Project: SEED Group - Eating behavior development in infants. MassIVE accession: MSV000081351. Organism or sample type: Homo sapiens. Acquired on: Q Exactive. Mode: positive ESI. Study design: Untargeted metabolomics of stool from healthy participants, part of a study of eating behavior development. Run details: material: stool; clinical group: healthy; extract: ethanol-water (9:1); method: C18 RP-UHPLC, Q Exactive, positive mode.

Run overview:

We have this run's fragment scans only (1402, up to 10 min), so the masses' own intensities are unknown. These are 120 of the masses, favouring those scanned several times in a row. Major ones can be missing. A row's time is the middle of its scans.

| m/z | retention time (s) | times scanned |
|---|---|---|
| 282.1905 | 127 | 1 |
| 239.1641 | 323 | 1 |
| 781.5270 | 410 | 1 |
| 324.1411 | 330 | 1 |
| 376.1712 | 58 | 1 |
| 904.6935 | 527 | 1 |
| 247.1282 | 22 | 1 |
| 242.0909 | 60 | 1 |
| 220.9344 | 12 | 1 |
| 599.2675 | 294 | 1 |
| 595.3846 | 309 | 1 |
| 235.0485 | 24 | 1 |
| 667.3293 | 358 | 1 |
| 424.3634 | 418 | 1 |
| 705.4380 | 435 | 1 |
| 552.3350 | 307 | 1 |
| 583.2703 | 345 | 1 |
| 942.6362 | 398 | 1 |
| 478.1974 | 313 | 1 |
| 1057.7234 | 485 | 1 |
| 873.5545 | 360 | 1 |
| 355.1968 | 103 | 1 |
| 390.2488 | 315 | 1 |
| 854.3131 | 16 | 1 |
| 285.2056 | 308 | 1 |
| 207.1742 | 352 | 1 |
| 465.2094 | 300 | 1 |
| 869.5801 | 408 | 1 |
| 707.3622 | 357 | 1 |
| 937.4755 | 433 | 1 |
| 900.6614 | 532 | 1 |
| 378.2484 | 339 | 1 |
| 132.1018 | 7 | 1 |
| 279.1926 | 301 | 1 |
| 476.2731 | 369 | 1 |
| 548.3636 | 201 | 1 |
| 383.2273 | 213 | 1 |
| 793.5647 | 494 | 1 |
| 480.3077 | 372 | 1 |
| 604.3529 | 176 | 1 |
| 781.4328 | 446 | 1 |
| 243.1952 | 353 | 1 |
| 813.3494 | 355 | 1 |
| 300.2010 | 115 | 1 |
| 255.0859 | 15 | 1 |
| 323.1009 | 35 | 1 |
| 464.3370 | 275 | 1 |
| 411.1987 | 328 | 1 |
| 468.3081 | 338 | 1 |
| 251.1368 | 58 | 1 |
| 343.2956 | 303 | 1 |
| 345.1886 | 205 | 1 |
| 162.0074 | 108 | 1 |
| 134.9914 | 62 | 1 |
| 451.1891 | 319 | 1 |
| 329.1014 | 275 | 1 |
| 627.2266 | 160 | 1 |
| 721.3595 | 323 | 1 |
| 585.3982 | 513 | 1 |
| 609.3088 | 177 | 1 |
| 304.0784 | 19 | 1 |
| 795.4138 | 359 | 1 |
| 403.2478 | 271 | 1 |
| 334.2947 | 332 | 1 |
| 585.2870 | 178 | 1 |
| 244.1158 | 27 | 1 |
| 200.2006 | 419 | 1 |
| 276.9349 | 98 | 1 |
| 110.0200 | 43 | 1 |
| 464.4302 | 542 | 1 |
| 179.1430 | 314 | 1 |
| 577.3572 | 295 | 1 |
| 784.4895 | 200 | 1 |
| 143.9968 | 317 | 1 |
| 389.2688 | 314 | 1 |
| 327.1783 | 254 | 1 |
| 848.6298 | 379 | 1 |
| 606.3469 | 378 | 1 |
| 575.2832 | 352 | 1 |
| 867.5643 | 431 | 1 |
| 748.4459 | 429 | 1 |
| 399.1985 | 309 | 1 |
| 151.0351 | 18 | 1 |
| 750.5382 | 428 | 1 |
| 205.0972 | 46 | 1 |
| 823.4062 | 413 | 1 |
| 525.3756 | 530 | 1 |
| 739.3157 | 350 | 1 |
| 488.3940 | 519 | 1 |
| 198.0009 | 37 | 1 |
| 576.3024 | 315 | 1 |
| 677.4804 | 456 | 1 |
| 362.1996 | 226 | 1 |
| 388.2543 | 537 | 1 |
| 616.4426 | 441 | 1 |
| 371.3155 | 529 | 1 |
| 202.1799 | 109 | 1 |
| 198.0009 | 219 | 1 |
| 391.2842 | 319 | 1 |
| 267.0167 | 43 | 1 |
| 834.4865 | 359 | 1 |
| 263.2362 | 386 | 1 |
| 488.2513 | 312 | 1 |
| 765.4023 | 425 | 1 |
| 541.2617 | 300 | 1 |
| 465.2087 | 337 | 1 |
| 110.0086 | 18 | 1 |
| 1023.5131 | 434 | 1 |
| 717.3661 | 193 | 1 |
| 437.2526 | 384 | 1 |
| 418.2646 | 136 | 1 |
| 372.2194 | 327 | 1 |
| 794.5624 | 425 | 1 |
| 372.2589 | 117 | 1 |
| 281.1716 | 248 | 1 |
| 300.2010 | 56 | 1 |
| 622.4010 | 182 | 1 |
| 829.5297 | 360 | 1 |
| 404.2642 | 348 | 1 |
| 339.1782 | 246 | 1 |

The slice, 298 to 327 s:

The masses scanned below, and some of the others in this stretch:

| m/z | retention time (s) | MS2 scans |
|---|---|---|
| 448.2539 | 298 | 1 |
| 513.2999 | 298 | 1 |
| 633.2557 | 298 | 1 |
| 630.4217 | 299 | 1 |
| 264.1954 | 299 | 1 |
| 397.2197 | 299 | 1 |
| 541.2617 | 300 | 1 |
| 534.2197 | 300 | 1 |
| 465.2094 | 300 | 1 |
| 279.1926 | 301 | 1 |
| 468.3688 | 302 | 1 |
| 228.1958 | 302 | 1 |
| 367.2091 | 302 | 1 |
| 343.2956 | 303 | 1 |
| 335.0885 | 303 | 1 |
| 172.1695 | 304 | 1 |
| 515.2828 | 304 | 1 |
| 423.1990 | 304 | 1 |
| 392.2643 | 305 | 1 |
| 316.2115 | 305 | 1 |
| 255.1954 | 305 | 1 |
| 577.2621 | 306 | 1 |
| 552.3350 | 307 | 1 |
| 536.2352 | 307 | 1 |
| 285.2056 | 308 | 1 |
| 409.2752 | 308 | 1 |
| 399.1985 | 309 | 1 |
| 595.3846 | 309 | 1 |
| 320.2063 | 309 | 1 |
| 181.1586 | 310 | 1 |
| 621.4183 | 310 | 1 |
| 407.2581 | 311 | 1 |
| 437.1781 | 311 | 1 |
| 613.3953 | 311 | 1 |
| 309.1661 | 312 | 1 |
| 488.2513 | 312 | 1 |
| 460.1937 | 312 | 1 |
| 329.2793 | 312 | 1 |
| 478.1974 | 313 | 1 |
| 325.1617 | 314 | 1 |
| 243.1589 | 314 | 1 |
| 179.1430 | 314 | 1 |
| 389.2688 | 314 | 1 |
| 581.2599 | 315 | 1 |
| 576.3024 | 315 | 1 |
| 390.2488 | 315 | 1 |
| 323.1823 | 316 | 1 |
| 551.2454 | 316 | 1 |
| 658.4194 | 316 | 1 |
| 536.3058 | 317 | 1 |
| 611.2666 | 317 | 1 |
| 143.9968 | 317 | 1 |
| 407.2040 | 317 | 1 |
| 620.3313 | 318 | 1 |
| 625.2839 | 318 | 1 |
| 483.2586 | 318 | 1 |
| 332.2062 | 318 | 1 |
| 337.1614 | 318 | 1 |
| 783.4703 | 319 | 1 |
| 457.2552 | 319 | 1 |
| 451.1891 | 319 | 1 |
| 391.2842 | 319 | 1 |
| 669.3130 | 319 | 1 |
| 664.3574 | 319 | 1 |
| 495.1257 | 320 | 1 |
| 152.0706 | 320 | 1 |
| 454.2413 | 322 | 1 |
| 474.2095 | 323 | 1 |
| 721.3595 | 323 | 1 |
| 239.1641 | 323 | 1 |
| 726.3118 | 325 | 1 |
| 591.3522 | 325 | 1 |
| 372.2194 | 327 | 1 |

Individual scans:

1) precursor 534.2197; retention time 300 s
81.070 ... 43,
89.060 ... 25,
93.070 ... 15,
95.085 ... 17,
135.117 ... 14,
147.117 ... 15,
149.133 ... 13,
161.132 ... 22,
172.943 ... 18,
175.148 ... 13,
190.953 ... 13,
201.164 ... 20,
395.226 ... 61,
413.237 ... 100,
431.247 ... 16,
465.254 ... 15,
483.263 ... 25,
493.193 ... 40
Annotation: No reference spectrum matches. Formula candidates: C24H42NO6P2S+ 0.63. If right, neutral C24H41NO6P2S, [M+H]+. If C24H42NO6P2S+: fragments: 493.193 C22H39O6P2S+, 201.164 C15H21+, 175.148 C13H19+, 161.132 C12H17+, 149.133 C11H17+, 147.117 C11H15+, 135.117 C10H15+, 95.085 C7H11+, 93.070 C7H9+, 81.070 C6H9+.

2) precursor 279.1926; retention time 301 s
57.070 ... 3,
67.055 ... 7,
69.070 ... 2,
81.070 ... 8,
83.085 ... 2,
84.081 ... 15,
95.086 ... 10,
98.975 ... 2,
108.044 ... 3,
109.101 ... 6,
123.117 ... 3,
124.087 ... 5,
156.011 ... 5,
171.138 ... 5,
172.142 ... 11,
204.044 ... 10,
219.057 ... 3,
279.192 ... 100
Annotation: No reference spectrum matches. No confident formula. By mass alone: 171.138 C10H19O2+, 123.117 C9H15+, 109.101 C8H13+, 95.086 C7H11+, 84.081 C5H10N+, 83.085 C6H11+, 81.070 C6H9+, 69.070 C5H9+, 67.055 C5H7+, 57.070 C4H9+.

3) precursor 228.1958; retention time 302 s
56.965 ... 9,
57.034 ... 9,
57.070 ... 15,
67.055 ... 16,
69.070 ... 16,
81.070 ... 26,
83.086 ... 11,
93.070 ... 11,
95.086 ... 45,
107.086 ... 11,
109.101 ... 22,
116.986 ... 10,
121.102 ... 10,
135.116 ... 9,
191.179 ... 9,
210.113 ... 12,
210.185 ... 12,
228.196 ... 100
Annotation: Level 3: related to FA 14:1, with +N -CH (+0.9952 Da). So [M+H]+ of C13H25NO2. The formula is firmer than the structure.
Fragment ions: 57.034 = C3H5O+ | 57.070 = C4H9+ | 67.055 = C5H7+ | 69.070 = C5H9+ | 81.070 = C6H9+ | 83.086 = C6H11+ | 93.070 = C7H9+ | 95.086 = C7H11+ | 107.086 = C8H11+ | 109.101 = C8H13+ | 121.102 = C9H13+ | 135.116 = C10H15+ | 210.185 = C13H24NO+ (H2O lost) | 228.196 = C13H26NO2+ precursor

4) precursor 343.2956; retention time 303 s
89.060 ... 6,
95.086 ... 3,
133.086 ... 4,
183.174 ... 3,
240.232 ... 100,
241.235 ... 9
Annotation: Putatively Lauramidopropyl betaine (C19H39N2O3, [M]+): CCCCCCCCCCCC(=O)NCCC[N+](C)(C)CC(=O)O Chain isomers are possible. Compound class: Organic acids and derivatives / Carboxylic acids and derivatives.
Fragment ions: 95.086 = C7H11+ | 240.232 = C15H30NO+

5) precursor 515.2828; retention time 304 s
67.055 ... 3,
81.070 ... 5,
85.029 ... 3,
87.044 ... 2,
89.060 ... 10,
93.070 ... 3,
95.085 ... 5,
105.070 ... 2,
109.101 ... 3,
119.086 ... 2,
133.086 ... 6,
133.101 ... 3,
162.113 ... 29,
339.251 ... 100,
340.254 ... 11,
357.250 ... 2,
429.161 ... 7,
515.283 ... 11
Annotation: Tentative composition C24H44NaO10+. This ion alone may not settle the call.
Fragment ions: 81.070 = C6H9+ | 89.060 = C4H9O2+ | 95.085 = C7H11+ | 339.251 = C18H36NaO4+ | 515.283 = C24H44NaO10+ precursor

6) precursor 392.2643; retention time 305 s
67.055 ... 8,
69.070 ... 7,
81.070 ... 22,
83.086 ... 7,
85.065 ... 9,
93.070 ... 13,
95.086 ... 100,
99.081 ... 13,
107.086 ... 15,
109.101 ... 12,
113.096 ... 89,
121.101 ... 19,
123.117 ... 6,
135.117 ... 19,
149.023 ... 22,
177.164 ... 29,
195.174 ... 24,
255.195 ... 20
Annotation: Likely formula C19H34O7 ([M+NH4]+, ion C19H38NO7+).
Fragment ions: 67.055 = C5H7+ | 69.070 = C5H9+ | 81.070 = C6H9+ | 83.086 = C6H11+ | 85.065 = C5H9O+ | 93.070 = C7H9+ | 95.086 = C7H11+ | 99.081 = C6H11O+ | 107.086 = C8H11+ | 109.101 = C8H13+ | 113.096 = C7H13O+ | 121.101 = C9H13+ | 123.117 = C9H15+ | 135.117 = C10H15+ | 149.023 = C8H5O3+ | 177.164 = C13H21+ | 195.174 = C13H23O+ | 255.195 = C15H27O3+

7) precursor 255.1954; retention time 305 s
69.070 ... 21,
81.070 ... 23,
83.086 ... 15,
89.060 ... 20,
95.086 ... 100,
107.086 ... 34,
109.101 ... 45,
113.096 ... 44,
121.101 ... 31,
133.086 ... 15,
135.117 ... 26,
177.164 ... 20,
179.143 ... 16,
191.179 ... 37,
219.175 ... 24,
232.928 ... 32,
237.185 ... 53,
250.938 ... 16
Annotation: Composition C15H27O3+; not identified further.
Fragment ions: 69.070 = C5H9+ | 81.070 = C6H9+ | 83.086 = C6H11+ | 95.086 = C7H11+ | 107.086 = C8H11+ | 109.101 = C8H13+ | 113.096 = C7H13O+ | 121.101 = C9H13+ | 135.117 = C10H15+ | 177.164 = C13H21+ (C2H6O3 lost) | 179.143 = C12H19O+ (C3H8O2 lost) | 191.179 = C14H23+ (CH2O2 + H2O lost) | 219.175 = C15H23O+ (2 H2O lost) | 237.185 = C15H25O2+ (H2O lost)

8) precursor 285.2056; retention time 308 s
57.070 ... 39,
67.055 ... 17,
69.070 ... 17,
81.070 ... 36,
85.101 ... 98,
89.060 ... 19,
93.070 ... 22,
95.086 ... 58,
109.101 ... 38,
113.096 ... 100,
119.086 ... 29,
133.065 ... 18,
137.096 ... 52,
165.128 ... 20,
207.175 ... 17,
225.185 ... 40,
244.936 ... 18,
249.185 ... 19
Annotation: Likely formula C16H28O4 ([M+H]+, ion C16H29O4+).
Fragment ions: 57.070 = C4H9+ | 67.055 = C5H7+ | 69.070 = C5H9+ | 81.070 = C6H9+ | 85.101 = C6H13+ | 93.070 = C7H9+ | 95.086 = C7H11+ | 109.101 = C8H13+ | 113.096 = C7H13O+ | 119.086 = C9H11+ | 133.065 = C9H9O+ | 137.096 = C9H13O+ | 165.128 = C11H17O+ | 207.175 = C14H23O+ (C2H6O3 lost) | 225.185 = C14H25O2+ (C2H4O2 lost) | 249.185 = C16H25O2+ (2 H2O lost)

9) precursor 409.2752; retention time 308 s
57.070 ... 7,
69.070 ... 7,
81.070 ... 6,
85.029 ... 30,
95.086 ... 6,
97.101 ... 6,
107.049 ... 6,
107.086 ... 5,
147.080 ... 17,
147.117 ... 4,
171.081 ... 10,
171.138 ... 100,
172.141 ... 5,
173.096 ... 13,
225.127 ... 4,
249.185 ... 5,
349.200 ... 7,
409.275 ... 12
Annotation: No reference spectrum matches. Formula candidates: C27H37O3+ 0.24. By mass alone: 171.138 C10H19O2+, 107.086 C8H11+, 107.049 C7H7O+, 97.101 C7H13+, 95.086 C7H11+, 85.029 C4H5O2+, 81.070 C6H9+, 69.070 C5H9+, 57.070 C4H9+.

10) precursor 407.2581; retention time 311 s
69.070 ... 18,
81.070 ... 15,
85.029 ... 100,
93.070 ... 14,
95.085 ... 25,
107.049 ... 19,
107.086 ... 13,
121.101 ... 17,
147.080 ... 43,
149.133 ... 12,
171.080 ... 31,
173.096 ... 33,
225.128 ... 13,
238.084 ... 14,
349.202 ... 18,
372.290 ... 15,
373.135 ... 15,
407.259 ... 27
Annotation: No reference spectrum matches. Formula candidates: C27H35O3+ 0.60. If C27H35O3+: assigned ions: 225.128 C16H17O+, 173.096 C12H13O+, 171.080 C12H11O+, 149.133 C11H17+, 147.080 C10H11O+, 121.101 C9H13+, 107.086 C8H11+, 107.049 C7H7O+, 95.085 C7H11+, 93.070 C7H9+, 85.029 C4H5O2+, 81.070 C6H9+, 69.070 C5H9+.

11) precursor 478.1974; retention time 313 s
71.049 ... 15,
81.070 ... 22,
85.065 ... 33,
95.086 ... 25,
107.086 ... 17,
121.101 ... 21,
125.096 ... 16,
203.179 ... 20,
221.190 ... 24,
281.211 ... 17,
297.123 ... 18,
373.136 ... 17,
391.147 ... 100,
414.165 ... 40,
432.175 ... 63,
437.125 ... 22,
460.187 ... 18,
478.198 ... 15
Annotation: Tentative composition C26H28N3O6+. A better scan would help confirm this.
Fragment ions: 71.049 = C4H7O+ | 81.070 = C6H9+ | 85.065 = C5H9O+ | 95.086 = C7H11+ | 107.086 = C8H11+ | 121.101 = C9H13+ | 125.096 = C8H13O+ | 297.123 = C17H17N2O3+ | 414.165 = C21H24N3O6+ (C5H4 lost) | 460.187 = C26H26N3O5+ (H2O lost) | 478.198 = C26H28N3O6+ precursor

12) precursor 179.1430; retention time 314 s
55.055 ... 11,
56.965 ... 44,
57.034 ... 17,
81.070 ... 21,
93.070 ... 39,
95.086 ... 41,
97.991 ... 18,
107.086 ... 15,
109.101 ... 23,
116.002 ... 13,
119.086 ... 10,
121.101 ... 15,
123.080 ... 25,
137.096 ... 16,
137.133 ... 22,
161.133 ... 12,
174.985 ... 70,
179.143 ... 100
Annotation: Composition C12H19O+; not identified further.
Fragment ions: 55.055 = C4H7+ | 57.034 = C3H5O+ | 81.070 = C6H9+ (C6H10O lost) | 93.070 = C7H9+ (C5H10O lost) | 95.086 = C7H11+ (C5H8O lost) | 107.086 = C8H11+ (C4H8O lost) | 109.101 = C8H13+ (C4H6O lost) | 119.086 = C9H11+ (C3H8O lost) | 121.101 = C9H13+ (C3H6O lost) | 123.080 = C8H11O+ (C4H8 lost) | 137.096 = C9H13O+ (C3H6 lost) | 137.133 = C10H17+ (C2H2O lost) | 161.133 = C12H17+ (H2O lost) | 179.143 = C12H19O+ precursor

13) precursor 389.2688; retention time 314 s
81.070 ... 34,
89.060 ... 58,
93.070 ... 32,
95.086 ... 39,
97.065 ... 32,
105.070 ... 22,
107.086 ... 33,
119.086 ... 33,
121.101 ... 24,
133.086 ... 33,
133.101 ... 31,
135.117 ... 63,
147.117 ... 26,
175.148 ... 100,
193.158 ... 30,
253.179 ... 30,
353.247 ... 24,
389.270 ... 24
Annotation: [M+H]+ of C24H36O4; a weak lead is 7alpha-hydroxy-3-oxochol-4-en-24-oate, CC(CCC(=O)O)C1CCC2C3C(O)CC4=CC(=O)CCC4(C)C3CCC12C or something close to it. Class: Steroids and steroid derivatives.
Possible structures for C24H36O4 [M+H]+ (probability): 7alpha-hydroxy-3-oxochol-4-en-24-oate, CC(CCC(=O)O)C1CCC2C3C(O)CC4=CC(=O)CCC4(C)C3CCC12C: 0.13 | other: 0.87
Fragment ions: 81.070 = C6H9+ | 93.070 = C7H9+ | 95.086 = C7H11+ | 97.065 = C6H9O+ | 105.070 = C8H9+ | 107.086 = C8H11+ | 119.086 = C9H11+ | 121.101 = C9H13+ | 135.117 = C10H15+ | 147.117 = C11H15+ | 175.148 = C13H19+ | 193.158 = C13H21O+ | 253.179 = C15H25O3+ | 353.247 = C24H33O2+ (2 H2O lost) | 389.270 = C24H37O4+ precursor

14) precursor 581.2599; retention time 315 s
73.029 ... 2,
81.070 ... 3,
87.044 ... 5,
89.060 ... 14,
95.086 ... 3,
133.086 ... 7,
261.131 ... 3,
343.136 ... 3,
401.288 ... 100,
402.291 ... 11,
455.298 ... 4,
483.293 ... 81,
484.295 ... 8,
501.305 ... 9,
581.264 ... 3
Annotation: Tentative composition C24H46NaO12S+.
Fragment ions: 87.044 = C4H7O2+ | 89.060 = C4H9O2+ | 401.288 = C20H42NaO6+ | 455.298 = C23H44NaO7+ | 483.293 = C24H44NaO8+ (H2O4S lost) | 501.305 = C24H46NaO9+ (SO3 lost) | 581.264 = C24H46NaO12S+ precursor

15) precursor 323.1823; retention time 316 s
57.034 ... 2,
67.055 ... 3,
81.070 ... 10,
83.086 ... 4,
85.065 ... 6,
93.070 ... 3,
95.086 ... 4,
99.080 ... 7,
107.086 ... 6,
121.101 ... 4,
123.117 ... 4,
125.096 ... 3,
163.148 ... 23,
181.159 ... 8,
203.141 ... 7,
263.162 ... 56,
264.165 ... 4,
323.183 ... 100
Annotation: Likely formula C16H28O5 ([M+Na]+, ion C16H28NaO5+).
Fragment ions: 57.034 = C3H5O+ | 67.055 = C5H7+ | 81.070 = C6H9+ | 83.086 = C6H11+ | 85.065 = C5H9O+ | 93.070 = C7H9+ | 95.086 = C7H11+ | 99.080 = C6H11O+ | 107.086 = C8H11+ | 121.101 = C9H13+ | 123.117 = C9H15+ | 125.096 = C8H13O+ | 163.148 = C12H19+ | 181.159 = C12H21O+ | 203.141 = C12H20NaO+ | 263.162 = C14H24NaO3+ (C2H4O2 lost) | 323.183 = C16H28NaO5+ precursor

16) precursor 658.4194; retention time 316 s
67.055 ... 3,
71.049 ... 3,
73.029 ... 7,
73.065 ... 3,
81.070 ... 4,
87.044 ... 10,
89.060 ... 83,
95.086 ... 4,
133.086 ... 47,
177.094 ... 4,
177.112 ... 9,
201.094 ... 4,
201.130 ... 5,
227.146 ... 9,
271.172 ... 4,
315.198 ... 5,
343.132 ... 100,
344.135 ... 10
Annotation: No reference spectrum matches. No confident formula. By mass alone: 89.060 C4H9O2+, 87.044 C4H7O2+, 73.029 C3H5O2+.

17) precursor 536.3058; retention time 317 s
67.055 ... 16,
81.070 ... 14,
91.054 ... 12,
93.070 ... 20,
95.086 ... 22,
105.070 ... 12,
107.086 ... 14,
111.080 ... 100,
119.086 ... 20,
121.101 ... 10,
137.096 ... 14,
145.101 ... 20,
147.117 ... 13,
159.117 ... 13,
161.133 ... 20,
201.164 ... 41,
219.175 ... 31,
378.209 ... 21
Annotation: Likely formula C25H42O11 ([M+NH4]+, ion C25H46NO11+).
Fragment ions: 67.055 = C5H7+ | 81.070 = C6H9+ | 91.054 = C7H7+ | 93.070 = C7H9+ | 95.086 = C7H11+ | 105.070 = C8H9+ | 107.086 = C8H11+ | 111.080 = C7H11O+ | 119.086 = C9H11+ | 121.101 = C9H13+ | 137.096 = C9H13O+ | 145.101 = C11H13+ | 147.117 = C11H15+ | 159.117 = C12H15+ | 161.133 = C12H17+ | 201.164 = C15H21+ | 219.175 = C15H23O+

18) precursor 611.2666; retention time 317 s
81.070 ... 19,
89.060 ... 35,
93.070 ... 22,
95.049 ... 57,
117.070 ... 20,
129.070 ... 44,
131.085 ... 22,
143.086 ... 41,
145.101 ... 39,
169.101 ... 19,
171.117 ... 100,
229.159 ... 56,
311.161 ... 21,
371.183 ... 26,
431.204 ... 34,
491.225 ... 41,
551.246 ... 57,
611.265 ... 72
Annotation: Tentative composition C28H44NaO13+.
Fragment ions: 81.070 = C6H9+ | 89.060 = C4H9O2+ | 93.070 = C7H9+ | 95.049 = C6H7O+ | 117.070 = C9H9+ | 129.070 = C10H9+ | 131.085 = C10H11+ | 143.086 = C11H11+ | 145.101 = C11H13+ | 169.101 = C13H13+ | 171.117 = C13H15+ | 229.159 = C16H21O+ | 311.161 = C18H24NaO3+ | 371.183 = C20H28NaO5+ | 431.204 = C22H32NaO7+ | 491.225 = C24H36NaO9+ | 551.246 = C26H40NaO11+ (C2H4O2 lost) | 611.265 = C28H44NaO13+ precursor

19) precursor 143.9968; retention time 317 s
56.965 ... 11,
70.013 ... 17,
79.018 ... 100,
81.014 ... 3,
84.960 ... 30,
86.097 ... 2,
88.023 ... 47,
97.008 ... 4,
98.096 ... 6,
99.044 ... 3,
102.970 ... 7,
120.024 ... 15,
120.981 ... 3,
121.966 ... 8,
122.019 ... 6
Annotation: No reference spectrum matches. No confident formula. By mass alone: 79.018 C5H3O+.

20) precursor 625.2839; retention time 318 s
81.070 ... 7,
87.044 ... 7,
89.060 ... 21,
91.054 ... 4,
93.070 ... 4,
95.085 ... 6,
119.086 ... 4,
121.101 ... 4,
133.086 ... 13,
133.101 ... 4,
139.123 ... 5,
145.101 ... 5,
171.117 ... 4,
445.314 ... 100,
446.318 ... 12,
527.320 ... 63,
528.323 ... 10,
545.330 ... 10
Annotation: Likely formula C26H50O13S ([M+Na]+, ion C26H50NaO13S+). This ion alone may not settle the call.
Fragment ions: 81.070 = C6H9+ | 87.044 = C4H7O2+ | 89.060 = C4H9O2+ | 93.070 = C7H9+ | 95.085 = C7H11+ | 119.086 = C9H11+ | 145.101 = C11H13+ | 445.314 = C22H46NaO7+ | 527.320 = C26H48NaO9+ (H2O4S lost) | 545.330 = C26H50NaO10+ (SO3 lost)

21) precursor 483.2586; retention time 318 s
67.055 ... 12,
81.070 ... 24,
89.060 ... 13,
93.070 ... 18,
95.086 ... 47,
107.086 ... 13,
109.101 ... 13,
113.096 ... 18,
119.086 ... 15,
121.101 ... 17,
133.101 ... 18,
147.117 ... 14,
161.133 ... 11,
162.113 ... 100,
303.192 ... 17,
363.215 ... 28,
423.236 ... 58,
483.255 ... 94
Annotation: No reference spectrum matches. No confident formula. By mass alone: 162.113 C7H16NO3+, 161.133 C12H17+, 147.117 C11H15+, 121.101 C9H13+, 119.086 C9H11+, 113.096 C7H13O+, 109.101 C8H13+, 107.086 C8H11+, 95.086 C7H11+, 93.070 C7H9+, 89.060 C4H9O2+, 81.070 C6H9+, 67.055 C5H7+.

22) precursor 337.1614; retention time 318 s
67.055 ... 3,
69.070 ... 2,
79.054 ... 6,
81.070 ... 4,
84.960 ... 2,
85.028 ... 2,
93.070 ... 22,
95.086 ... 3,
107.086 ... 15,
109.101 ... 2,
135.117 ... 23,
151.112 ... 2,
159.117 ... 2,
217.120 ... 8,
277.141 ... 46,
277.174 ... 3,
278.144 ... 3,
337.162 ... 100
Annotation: Likely formula C16H26O6 ([M+Na]+, ion C16H26NaO6+).
Possible structures for C16H26O6 [M+Na]+ (probability): CC(=O)OCC(C)C1CC(OC(C)=O)C(C)C1COC(C)=O: 0.24 | CC(=O)OCC1(C)CCCC(OC(C)=O)C1(C)COC(C)=O: 0.11 | CC(=O)OC1CC(C)(C(C)C)CC(OC(C)=O)C1OC(C)=O: 0.08 | CC(=O)OCC(OC(C)=O)C(C)(C)C(C=C(C)C)OC(C)=O: 0.08 | other: 0.49
Fragment ions: 67.055 = C5H7+ | 69.070 = C5H9+ | 79.054 = C6H7+ | 81.070 = C6H9+ | 85.028 = C4H5O2+ | 93.070 = C7H9+ | 95.086 = C7H11+ | 107.086 = C8H11+ | 109.101 = C8H13+ | 135.117 = C10H15+ | 151.112 = C10H15O+ | 159.117 = C12H15+ | 217.120 = C12H18NaO2+ | 277.141 = C14H22NaO4+ (C2H4O2 lost) | 337.162 = C16H26NaO6+ precursor

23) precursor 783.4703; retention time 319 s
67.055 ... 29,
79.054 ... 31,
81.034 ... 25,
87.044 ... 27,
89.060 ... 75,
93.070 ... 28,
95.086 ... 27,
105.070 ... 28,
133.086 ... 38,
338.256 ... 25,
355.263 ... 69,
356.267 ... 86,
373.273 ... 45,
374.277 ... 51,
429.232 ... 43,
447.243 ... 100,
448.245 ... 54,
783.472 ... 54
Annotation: Tentatively CCCCCCCC(=O)OCCOCCOCCOCCOCCOCCOCCOCCOCCOCCOCCOCCOCCOCCO (C36H72O16, [M+Na]+). Class: Fatty Acyls. This ion alone may not settle the call.
Fragment ions: 67.055 = C5H7+ | 79.054 = C6H7+ | 81.034 = C5H5O+ | 87.044 = C4H7O2+ | 89.060 = C4H9O2+ | 93.070 = C7H9+ | 95.086 = C7H11+ | 105.070 = C8H9+ | 355.263 = C24H35O2+ | 429.232 = C18H37O11+ | 447.243 = C18H39O12+ | 783.472 = C36H72NaO16+ precursor

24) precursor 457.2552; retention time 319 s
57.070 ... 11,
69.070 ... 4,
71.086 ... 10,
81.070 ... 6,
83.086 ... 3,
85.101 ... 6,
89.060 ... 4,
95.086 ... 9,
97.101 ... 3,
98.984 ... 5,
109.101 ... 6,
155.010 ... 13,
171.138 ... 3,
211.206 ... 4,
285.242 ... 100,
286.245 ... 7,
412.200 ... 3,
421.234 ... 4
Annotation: A weak lead: LPG 14:0, C20H41O9P, [M+H]+.
Fragment ions: 57.070 = C4H9+ | 69.070 = C5H9+ | 71.086 = C5H11+ | 81.070 = C6H9+ | 85.101 = C6H13+ | 95.086 = C7H11+ | 98.984 = H4O4P+ | 109.101 = C8H13+ | 155.010 = C3H8O5P+ | 285.242 = C17H33O3+ | 421.234 = C20H38O7P+ (2 H2O lost)

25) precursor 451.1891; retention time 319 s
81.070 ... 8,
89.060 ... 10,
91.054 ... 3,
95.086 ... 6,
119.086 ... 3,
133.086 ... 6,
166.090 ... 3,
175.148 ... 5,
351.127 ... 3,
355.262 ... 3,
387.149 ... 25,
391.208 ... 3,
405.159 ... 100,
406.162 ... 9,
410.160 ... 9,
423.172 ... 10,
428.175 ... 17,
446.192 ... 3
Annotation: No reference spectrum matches. No confident formula. By mass alone: 95.086 C7H11+, 89.060 C4H9O2+, 81.070 C6H9+.

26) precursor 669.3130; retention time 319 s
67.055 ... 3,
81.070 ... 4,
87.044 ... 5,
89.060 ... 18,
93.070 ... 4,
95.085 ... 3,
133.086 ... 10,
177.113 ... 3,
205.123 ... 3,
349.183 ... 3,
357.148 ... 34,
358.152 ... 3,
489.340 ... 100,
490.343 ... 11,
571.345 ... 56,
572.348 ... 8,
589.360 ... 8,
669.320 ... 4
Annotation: Tentative composition C28H54NaO14S+.
Fragment ions: 81.070 = C6H9+ | 87.044 = C4H7O2+ | 89.060 = C4H9O2+ | 571.345 = C28H52NaO10+ (H2O4S lost) | 669.320 = C28H54NaO14S+ precursor

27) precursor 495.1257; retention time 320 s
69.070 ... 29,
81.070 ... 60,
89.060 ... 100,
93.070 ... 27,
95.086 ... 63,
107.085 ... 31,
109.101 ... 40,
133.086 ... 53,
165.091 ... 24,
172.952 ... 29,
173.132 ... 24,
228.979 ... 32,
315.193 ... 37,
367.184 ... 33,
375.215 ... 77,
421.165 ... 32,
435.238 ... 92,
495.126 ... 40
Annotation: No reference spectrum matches. No confident formula. By mass alone: 173.132 C13H17+, 109.101 C8H13+, 107.085 C8H11+, 95.086 C7H11+, 93.070 C7H9+, 89.060 C4H9O2+, 81.070 C6H9+, 69.070 C5H9+.

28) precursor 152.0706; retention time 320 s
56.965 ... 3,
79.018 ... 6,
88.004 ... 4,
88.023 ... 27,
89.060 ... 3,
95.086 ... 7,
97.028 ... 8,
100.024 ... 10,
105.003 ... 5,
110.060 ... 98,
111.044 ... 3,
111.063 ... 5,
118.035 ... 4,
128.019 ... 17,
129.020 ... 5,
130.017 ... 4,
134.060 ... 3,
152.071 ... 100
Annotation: [M+H]+ of C8H9NO2; a weak lead is Acetaminophen, CC(=O)Nc1ccc(O)cc1 or something close to it.
Possible structures for C8H9NO2 [M+H]+ (probability): Acetaminophen, CC(=O)Nc1ccc(O)cc1: 0.26 | other: 0.74
Fragment ions: 79.018 = C5H3O+ (C3H7NO lost) | 97.028 = C5H5O2+ (C3H5N lost) | 110.060 = C6H8NO+ (C2H2O lost) | 152.071 = C8H10NO2+ precursor

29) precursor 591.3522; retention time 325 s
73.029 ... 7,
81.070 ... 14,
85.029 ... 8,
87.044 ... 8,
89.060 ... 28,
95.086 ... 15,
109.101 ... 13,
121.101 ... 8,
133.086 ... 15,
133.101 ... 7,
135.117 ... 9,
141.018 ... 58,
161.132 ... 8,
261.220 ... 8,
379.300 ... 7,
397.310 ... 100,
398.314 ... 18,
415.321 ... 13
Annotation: Likely formula C33H50O9 ([M+H]+, ion C33H51O9+). Class: Steroids and steroid derivatives.
Fragment ions: 73.029 = C3H5O2+ | 81.070 = C6H9+ | 85.029 = C4H5O2+ | 87.044 = C4H7O2+ | 95.086 = C7H11+ | 109.101 = C8H13+ | 121.101 = C9H13+ | 135.117 = C10H15+ | 141.018 = C6H5O4+ | 161.132 = C12H17+ | 261.220 = C18H29O+ | 379.300 = C27H39O+ | 397.310 = C27H41O2+ | 415.321 = C27H43O3+

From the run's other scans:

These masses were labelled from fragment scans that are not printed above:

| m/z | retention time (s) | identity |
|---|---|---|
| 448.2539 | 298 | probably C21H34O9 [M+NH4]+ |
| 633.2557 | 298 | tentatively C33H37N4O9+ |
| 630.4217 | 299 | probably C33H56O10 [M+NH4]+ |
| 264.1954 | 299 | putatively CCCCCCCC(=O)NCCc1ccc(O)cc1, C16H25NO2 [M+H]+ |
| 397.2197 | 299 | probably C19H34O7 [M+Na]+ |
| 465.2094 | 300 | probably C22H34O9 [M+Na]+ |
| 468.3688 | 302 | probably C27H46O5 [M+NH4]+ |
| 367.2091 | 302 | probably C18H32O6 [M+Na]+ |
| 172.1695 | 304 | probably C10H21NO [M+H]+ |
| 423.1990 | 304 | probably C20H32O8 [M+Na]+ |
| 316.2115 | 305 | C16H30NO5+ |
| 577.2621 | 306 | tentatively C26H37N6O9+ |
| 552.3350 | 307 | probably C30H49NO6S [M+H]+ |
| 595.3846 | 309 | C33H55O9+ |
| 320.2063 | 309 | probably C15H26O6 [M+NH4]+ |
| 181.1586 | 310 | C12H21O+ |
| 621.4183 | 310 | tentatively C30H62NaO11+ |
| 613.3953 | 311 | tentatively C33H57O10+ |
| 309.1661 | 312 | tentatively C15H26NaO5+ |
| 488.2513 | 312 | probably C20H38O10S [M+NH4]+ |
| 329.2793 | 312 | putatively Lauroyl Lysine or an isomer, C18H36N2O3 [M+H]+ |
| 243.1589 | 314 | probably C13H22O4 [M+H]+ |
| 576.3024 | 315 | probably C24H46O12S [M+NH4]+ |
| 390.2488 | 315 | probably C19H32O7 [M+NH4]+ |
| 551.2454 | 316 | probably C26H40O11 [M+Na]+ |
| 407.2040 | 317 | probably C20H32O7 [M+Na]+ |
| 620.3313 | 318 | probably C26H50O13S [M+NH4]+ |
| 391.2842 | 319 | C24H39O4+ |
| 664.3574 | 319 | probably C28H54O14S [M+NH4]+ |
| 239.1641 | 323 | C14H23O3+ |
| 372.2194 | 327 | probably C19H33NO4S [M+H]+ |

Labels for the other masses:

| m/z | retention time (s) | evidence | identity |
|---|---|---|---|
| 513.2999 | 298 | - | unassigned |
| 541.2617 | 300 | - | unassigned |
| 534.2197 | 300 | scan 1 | unassigned |
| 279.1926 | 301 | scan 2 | unassigned |
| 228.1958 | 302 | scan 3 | probably C13H25NO2 [M+H]+ |
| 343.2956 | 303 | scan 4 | putatively Lauramidopropyl betaine or an isomer, C19H39N2O3 [M]+, usually a lab contaminant |
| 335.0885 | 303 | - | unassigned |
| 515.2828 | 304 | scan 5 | tentatively C24H44NaO10+ |
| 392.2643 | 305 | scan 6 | probably C19H34O7 [M+NH4]+ |
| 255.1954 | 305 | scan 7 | C15H27O3+ |
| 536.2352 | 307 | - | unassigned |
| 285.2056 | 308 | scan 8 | probably C16H28O4 [M+H]+ |
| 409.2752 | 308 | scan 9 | unassigned |
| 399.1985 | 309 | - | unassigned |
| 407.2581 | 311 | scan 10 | unassigned |
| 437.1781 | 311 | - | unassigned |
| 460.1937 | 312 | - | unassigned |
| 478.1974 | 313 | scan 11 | tentatively C26H28N3O6+ |
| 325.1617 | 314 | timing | probably [M+Na]+ of the molecule that gives 320.2063 (C15H26O6) |
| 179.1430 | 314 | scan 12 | C12H19O+ |
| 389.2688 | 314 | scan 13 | tentatively 7alpha-hydroxy-3-oxochol-4-en-24-oate or an isomer, C24H36O4 [M+H]+ |
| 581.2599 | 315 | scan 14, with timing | probably [M+Na]+ of the molecule that gives 576.3024 (C24H46O12S) |
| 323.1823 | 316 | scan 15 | probably C16H28O5 [M+Na]+ |
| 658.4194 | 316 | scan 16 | unassigned |
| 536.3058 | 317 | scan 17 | probably C25H42O11 [M+NH4]+ |
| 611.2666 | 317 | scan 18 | tentatively C28H44NaO13+ |
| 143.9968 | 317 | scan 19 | unassigned |
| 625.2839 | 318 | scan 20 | probably C26H50O13S [M+Na]+ |
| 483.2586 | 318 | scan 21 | unassigned |
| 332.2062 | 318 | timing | probably [M+NH4]+ of the molecule that gives 337.1614 (C16H26O6) |
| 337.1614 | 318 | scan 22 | probably C16H26O6 [M+Na]+ |
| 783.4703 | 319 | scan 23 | tentatively CCCCCCCC(=O)OCCOCCOCCOCCOCCOCCOCCOCCOCCOCCOCCOCCOCCOCCO, C36H72O16 [M+Na]+, usually a lab contaminant |
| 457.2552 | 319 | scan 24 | tentatively LPG 14:0, C20H41O9P [M+H]+ |
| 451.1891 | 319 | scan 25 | unassigned |
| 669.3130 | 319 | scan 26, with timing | probably [M+Na]+ of the molecule that gives 664.3574 (C28H54O14S) |
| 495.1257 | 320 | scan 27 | unassigned |
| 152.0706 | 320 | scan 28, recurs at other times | tentatively Acetaminophen or an isomer, C8H9NO2 [M+H]+ (perhaps background, or a peak's tail) |
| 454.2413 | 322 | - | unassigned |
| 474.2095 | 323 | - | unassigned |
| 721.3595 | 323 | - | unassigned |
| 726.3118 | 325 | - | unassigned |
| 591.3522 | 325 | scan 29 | probably C33H50O9 [M+H]+ |

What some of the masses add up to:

- At 309 s, 2 masses probably come from one molecule, C15H26O6: 320.2063 [M+NH4]+ and 325.1617 [M+Na]+.
- At 315 s, 2 masses probably come from one molecule, C24H46O12S: 576.3024 [M+NH4]+ and 581.2599 [M+Na]+.
- At 318 s, 2 masses probably come from one molecule, C16H26O6: 337.1614 [M+Na]+ and 332.2062 [M+NH4]+.
- At 319 s, 2 masses probably come from one molecule, C28H54O14S: 664.3574 [M+NH4]+ and 669.3130 [M+Na]+.